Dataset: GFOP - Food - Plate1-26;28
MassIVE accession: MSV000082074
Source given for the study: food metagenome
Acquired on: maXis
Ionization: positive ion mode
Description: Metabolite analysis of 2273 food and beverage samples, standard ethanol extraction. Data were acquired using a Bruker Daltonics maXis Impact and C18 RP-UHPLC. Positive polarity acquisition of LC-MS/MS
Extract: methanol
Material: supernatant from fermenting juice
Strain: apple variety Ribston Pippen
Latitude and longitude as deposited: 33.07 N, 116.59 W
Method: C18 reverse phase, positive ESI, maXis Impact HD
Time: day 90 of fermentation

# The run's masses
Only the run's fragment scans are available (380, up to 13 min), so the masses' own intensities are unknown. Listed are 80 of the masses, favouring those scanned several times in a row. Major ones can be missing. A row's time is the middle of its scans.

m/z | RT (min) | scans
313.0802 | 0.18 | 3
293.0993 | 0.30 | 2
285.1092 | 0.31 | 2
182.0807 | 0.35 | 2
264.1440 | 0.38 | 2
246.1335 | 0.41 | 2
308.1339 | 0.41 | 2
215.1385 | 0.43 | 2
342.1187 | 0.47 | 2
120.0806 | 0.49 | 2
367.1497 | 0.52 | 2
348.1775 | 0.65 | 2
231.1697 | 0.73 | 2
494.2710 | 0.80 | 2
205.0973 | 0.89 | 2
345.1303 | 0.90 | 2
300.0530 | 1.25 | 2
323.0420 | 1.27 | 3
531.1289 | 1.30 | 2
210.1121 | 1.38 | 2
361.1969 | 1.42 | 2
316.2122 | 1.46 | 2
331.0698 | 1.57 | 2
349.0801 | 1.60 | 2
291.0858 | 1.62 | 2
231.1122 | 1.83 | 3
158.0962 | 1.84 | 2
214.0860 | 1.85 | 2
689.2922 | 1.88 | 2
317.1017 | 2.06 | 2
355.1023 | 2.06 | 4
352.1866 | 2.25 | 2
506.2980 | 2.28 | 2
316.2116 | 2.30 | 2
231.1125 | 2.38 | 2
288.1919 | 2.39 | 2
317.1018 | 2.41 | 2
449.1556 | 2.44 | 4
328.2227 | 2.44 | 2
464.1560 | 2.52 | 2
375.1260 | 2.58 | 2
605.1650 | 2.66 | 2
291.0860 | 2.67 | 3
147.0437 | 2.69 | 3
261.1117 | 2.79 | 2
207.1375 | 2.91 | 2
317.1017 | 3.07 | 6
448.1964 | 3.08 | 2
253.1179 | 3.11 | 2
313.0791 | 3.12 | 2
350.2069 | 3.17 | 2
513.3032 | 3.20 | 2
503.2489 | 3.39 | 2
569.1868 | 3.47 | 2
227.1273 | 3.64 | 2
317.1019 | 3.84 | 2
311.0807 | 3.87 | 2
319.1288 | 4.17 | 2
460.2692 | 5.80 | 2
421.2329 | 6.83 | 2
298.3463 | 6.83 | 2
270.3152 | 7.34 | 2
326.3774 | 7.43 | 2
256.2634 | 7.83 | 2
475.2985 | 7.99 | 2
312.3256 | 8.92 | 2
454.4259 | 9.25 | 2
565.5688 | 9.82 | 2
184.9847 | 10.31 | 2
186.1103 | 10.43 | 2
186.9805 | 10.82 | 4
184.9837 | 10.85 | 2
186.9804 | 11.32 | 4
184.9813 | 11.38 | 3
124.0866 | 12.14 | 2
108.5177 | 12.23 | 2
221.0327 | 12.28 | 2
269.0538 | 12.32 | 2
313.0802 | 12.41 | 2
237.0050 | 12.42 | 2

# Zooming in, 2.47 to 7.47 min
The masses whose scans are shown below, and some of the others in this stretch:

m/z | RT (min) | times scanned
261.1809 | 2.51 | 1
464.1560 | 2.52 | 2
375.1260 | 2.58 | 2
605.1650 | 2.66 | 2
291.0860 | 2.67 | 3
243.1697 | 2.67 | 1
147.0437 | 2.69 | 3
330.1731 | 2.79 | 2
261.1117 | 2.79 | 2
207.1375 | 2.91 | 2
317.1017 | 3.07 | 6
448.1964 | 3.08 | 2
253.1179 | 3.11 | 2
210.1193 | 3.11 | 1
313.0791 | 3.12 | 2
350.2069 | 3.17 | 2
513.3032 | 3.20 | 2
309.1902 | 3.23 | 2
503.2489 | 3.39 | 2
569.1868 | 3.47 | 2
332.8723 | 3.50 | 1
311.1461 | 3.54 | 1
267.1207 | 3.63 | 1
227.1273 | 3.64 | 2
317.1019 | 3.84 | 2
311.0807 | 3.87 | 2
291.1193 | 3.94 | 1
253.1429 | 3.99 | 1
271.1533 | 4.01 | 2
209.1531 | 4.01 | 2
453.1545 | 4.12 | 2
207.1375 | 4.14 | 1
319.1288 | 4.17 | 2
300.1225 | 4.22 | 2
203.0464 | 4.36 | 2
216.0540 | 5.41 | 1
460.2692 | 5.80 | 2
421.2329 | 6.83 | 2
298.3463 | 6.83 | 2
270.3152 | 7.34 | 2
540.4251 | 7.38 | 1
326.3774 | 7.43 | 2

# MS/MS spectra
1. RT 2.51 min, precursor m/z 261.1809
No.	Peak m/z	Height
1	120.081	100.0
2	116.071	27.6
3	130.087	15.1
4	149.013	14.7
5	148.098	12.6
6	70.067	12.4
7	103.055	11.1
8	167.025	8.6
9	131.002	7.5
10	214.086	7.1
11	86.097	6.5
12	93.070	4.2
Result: Fragments with one fitting formula: 130.087 C6H12NO2+, 116.071 C5H10NO2+. Candidate ion formulas, none certain: C12H25N2O4+, score 0.40.

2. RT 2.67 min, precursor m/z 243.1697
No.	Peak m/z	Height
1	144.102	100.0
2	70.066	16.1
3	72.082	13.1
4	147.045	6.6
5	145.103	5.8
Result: [M+H]+ of C12H22N2O3; a weak lead is CCOC(=O)C1CCCN1C(=O)C(N)C(C)C or something close to it. Likely class: Carboxylic acids and derivatives.
Assigned peaks:
- 70.066 = C4H8N+
- 144.102 = C7H14NO2+ (loss of C5H9NO)

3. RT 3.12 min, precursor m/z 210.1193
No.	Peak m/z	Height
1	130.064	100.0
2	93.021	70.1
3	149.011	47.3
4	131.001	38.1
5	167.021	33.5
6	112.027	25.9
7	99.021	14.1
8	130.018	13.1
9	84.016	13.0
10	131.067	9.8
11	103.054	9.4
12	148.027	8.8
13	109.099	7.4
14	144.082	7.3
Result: Unknown.

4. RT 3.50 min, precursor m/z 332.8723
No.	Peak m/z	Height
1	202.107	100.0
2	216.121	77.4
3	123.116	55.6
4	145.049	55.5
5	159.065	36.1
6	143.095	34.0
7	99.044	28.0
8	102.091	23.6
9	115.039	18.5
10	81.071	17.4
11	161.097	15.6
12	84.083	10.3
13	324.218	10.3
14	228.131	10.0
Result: Fragments with one fitting formula: 123.116 C9H15+, 115.039 C5H7O3+, 99.044 C5H7O2+.

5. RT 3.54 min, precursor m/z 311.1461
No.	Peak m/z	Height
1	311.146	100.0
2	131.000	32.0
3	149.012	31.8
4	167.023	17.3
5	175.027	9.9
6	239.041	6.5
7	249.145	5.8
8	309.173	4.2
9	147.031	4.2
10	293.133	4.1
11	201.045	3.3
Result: Composition C14H24NaO6+; not identified further. Another ion of the same compound would help confirm this.

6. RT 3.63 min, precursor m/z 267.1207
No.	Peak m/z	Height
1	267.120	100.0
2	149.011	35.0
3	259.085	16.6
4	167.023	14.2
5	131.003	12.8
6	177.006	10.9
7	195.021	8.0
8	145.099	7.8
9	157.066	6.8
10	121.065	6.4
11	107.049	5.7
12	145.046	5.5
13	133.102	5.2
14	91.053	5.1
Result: Best ion formula, uncertain: C12H20NaO5+. Another ion of the same compound would help confirm this.

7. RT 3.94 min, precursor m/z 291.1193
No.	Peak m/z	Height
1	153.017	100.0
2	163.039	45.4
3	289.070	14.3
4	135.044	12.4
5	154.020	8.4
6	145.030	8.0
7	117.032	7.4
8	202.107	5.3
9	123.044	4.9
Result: Likely formula C14H20O5 ([M+Na]+, ion C14H20NaO5+). Another ion of the same compound would help confirm this.
Assigned peaks:
- 123.044 = C7H7O2+
- 135.044 = C8H7O2+
- 153.017 = C7H5O4+
- 163.039 = C9H7O3+

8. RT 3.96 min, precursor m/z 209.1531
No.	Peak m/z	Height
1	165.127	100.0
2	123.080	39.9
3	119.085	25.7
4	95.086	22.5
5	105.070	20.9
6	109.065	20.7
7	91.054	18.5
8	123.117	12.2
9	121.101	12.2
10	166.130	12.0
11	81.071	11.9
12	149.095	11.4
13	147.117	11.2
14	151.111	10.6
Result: Composition C13H21O2+; not identified further.
Assigned peaks:
- 91.054 = C7H7+
- 95.086 = C7H11+
- 105.070 = C8H9+
- 109.065 = C7H9O+
- 119.085 = C9H11+ (loss of C4H10O2)
- 121.101 = C9H13+ (loss of C4H8O2)
- 123.080 = C8H11O+ (loss of C5H10O)
- 123.117 = C9H15+ (loss of C4H6O2)
- 147.117 = C11H15+ (loss of C2H6O2)
- 149.095 = C10H13O+ (loss of C3H8O)
- 151.111 = C10H15O+ (loss of C3H6O)
- 165.127 = C11H17O+ (loss of C2H4O)

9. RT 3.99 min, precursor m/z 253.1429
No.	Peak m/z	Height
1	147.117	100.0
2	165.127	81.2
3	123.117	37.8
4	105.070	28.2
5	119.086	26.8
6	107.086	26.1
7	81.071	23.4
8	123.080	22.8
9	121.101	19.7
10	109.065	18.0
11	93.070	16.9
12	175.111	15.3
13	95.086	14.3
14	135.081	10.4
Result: Composition C14H21O4+; not identified further.
Assigned peaks:
- 81.071 = C6H9+
- 93.070 = C7H9+
- 95.086 = C7H11+
- 105.070 = C8H9+
- 107.086 = C8H11+
- 109.065 = C7H9O+
- 119.086 = C9H11+
- 121.101 = C9H13+
- 123.080 = C8H11O+
- 123.117 = C9H15+
- 147.117 = C11H15+
- 165.127 = C11H17O+ (loss of C3H4O3)
- 175.111 = C12H15O+ (loss of C2H6O3)

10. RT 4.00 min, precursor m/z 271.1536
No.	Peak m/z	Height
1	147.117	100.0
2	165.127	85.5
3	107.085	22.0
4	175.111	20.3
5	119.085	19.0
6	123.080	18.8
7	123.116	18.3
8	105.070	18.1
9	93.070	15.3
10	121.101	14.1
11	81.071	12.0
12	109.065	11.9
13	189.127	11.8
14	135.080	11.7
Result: Level 3: related to FA 12:2;O2, with +C2H2O (+42.0106 Da). Likely C14H22O5, observed as [M+H]+. The scaffold is a hypothesis.
Assigned peaks:
- 93.070 = C7H9+
- 105.070 = C8H9+
- 107.085 = C8H11+
- 109.065 = C7H9O+
- 119.085 = C9H11+
- 121.101 = C9H13+
- 123.080 = C8H11O+
- 123.116 = C9H15+
- 135.080 = C9H11O+
- 147.117 = C11H15+
- 165.127 = C11H17O+
- 175.111 = C12H15O+
- 189.127 = C13H17O+

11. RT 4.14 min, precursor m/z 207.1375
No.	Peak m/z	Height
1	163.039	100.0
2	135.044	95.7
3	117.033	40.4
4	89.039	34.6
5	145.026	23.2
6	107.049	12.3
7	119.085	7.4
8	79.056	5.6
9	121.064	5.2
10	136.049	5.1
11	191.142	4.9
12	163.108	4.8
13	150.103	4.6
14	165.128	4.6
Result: Likely formula C13H18O2 ([M+H]+, ion C13H19O2+). Much of the strong signal is not assigned to this ion.

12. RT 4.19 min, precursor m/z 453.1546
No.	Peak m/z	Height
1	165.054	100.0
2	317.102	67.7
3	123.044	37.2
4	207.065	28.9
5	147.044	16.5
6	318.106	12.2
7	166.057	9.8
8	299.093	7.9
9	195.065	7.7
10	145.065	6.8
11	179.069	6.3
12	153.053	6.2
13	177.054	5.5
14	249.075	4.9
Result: Fragments with one fitting formula: 123.044 C7H7O2+.

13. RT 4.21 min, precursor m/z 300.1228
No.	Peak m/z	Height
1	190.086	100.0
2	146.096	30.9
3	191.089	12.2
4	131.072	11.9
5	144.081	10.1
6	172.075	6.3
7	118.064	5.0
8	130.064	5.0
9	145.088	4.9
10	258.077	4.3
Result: Likely formula C17H17NO4 ([M+H]+, ion C17H18NO4+).
Assigned peaks:
- 118.064 = C8H8N+
- 130.064 = C9H8N+
- 131.072 = C9H9N+•
- 144.081 = C10H10N+
- 146.096 = C10H12N+
- 172.075 = C11H10NO+
- 190.086 = C11H12NO2+
- 258.077 = C14H12NO4+ (loss of C3H6)

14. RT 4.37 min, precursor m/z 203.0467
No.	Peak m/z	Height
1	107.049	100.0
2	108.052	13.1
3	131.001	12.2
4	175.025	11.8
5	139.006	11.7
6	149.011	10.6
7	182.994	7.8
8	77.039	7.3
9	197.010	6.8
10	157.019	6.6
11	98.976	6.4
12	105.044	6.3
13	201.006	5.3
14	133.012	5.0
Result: Fragments with one fitting formula: 107.049 C7H7O+.

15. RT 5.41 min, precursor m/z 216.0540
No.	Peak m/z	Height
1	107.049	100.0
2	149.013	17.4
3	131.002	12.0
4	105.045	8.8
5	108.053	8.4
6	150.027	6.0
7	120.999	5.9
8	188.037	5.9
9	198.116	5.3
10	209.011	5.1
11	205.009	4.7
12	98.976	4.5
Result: Fragments with one fitting formula: 107.049 C7H7O+, 105.045 C6H5N2+.

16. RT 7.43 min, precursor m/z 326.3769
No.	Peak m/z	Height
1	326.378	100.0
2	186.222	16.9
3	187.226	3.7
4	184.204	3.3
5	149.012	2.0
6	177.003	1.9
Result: Composition C22H48N+; not identified further. Likely class: Organonitrogen compounds.
Assigned peaks:
- 186.222 = C12H28N+
- 326.378 = C22H48N+ precursor

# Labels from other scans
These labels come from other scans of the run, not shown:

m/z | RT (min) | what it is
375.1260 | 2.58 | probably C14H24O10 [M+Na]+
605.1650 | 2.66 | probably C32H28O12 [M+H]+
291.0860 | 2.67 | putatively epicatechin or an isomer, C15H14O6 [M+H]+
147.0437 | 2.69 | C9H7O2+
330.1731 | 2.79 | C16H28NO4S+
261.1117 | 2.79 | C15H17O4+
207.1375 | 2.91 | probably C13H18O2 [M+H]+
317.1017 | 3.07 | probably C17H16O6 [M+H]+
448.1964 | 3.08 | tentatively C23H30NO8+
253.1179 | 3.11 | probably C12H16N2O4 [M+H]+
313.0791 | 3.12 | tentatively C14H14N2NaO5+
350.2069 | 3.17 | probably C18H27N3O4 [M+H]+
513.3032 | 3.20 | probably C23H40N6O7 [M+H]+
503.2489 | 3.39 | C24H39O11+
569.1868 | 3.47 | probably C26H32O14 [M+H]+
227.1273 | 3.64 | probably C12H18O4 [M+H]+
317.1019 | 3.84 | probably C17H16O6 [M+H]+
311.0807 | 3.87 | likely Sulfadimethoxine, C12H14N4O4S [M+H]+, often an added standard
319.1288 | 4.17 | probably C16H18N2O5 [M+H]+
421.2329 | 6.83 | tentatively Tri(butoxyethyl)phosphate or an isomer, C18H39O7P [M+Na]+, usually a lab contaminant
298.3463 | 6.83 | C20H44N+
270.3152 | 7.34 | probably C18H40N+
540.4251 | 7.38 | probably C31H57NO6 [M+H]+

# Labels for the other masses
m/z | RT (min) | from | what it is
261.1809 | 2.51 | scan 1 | unlabelled
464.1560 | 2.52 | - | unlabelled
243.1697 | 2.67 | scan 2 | tentatively CCOC(=O)C1CCCN1C(=O)C(N)C(C)C or an isomer, C12H22N2O3 [M+H]+
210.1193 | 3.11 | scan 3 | unlabelled
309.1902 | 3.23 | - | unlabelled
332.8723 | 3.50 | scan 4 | unlabelled
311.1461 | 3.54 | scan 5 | probably C14H24NaO6+
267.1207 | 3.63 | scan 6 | tentatively C12H20NaO5+
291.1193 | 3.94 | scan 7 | probably C14H20O5 [M+Na]+
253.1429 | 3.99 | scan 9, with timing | probably [M+H-H2O]+ of the molecule that gives 271.1533 (C14H22O5)
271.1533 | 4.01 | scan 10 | probably C14H22O5 [M+H]+
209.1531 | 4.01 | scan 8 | C13H21O2+
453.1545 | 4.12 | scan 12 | unlabelled
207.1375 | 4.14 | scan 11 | probably C13H18O2 [M+H]+ (the spectrum may be mixed)
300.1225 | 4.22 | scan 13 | probably C17H17NO4 [M+H]+
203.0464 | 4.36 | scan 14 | unlabelled
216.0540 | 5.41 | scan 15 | unlabelled
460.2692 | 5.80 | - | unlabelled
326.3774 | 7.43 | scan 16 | C22H48N+

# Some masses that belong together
- At 4.01 min, 2 masses probably come from one molecule, C14H22O5: 271.1533 [M+H]+ and 253.1429 [M+H-H2O]+.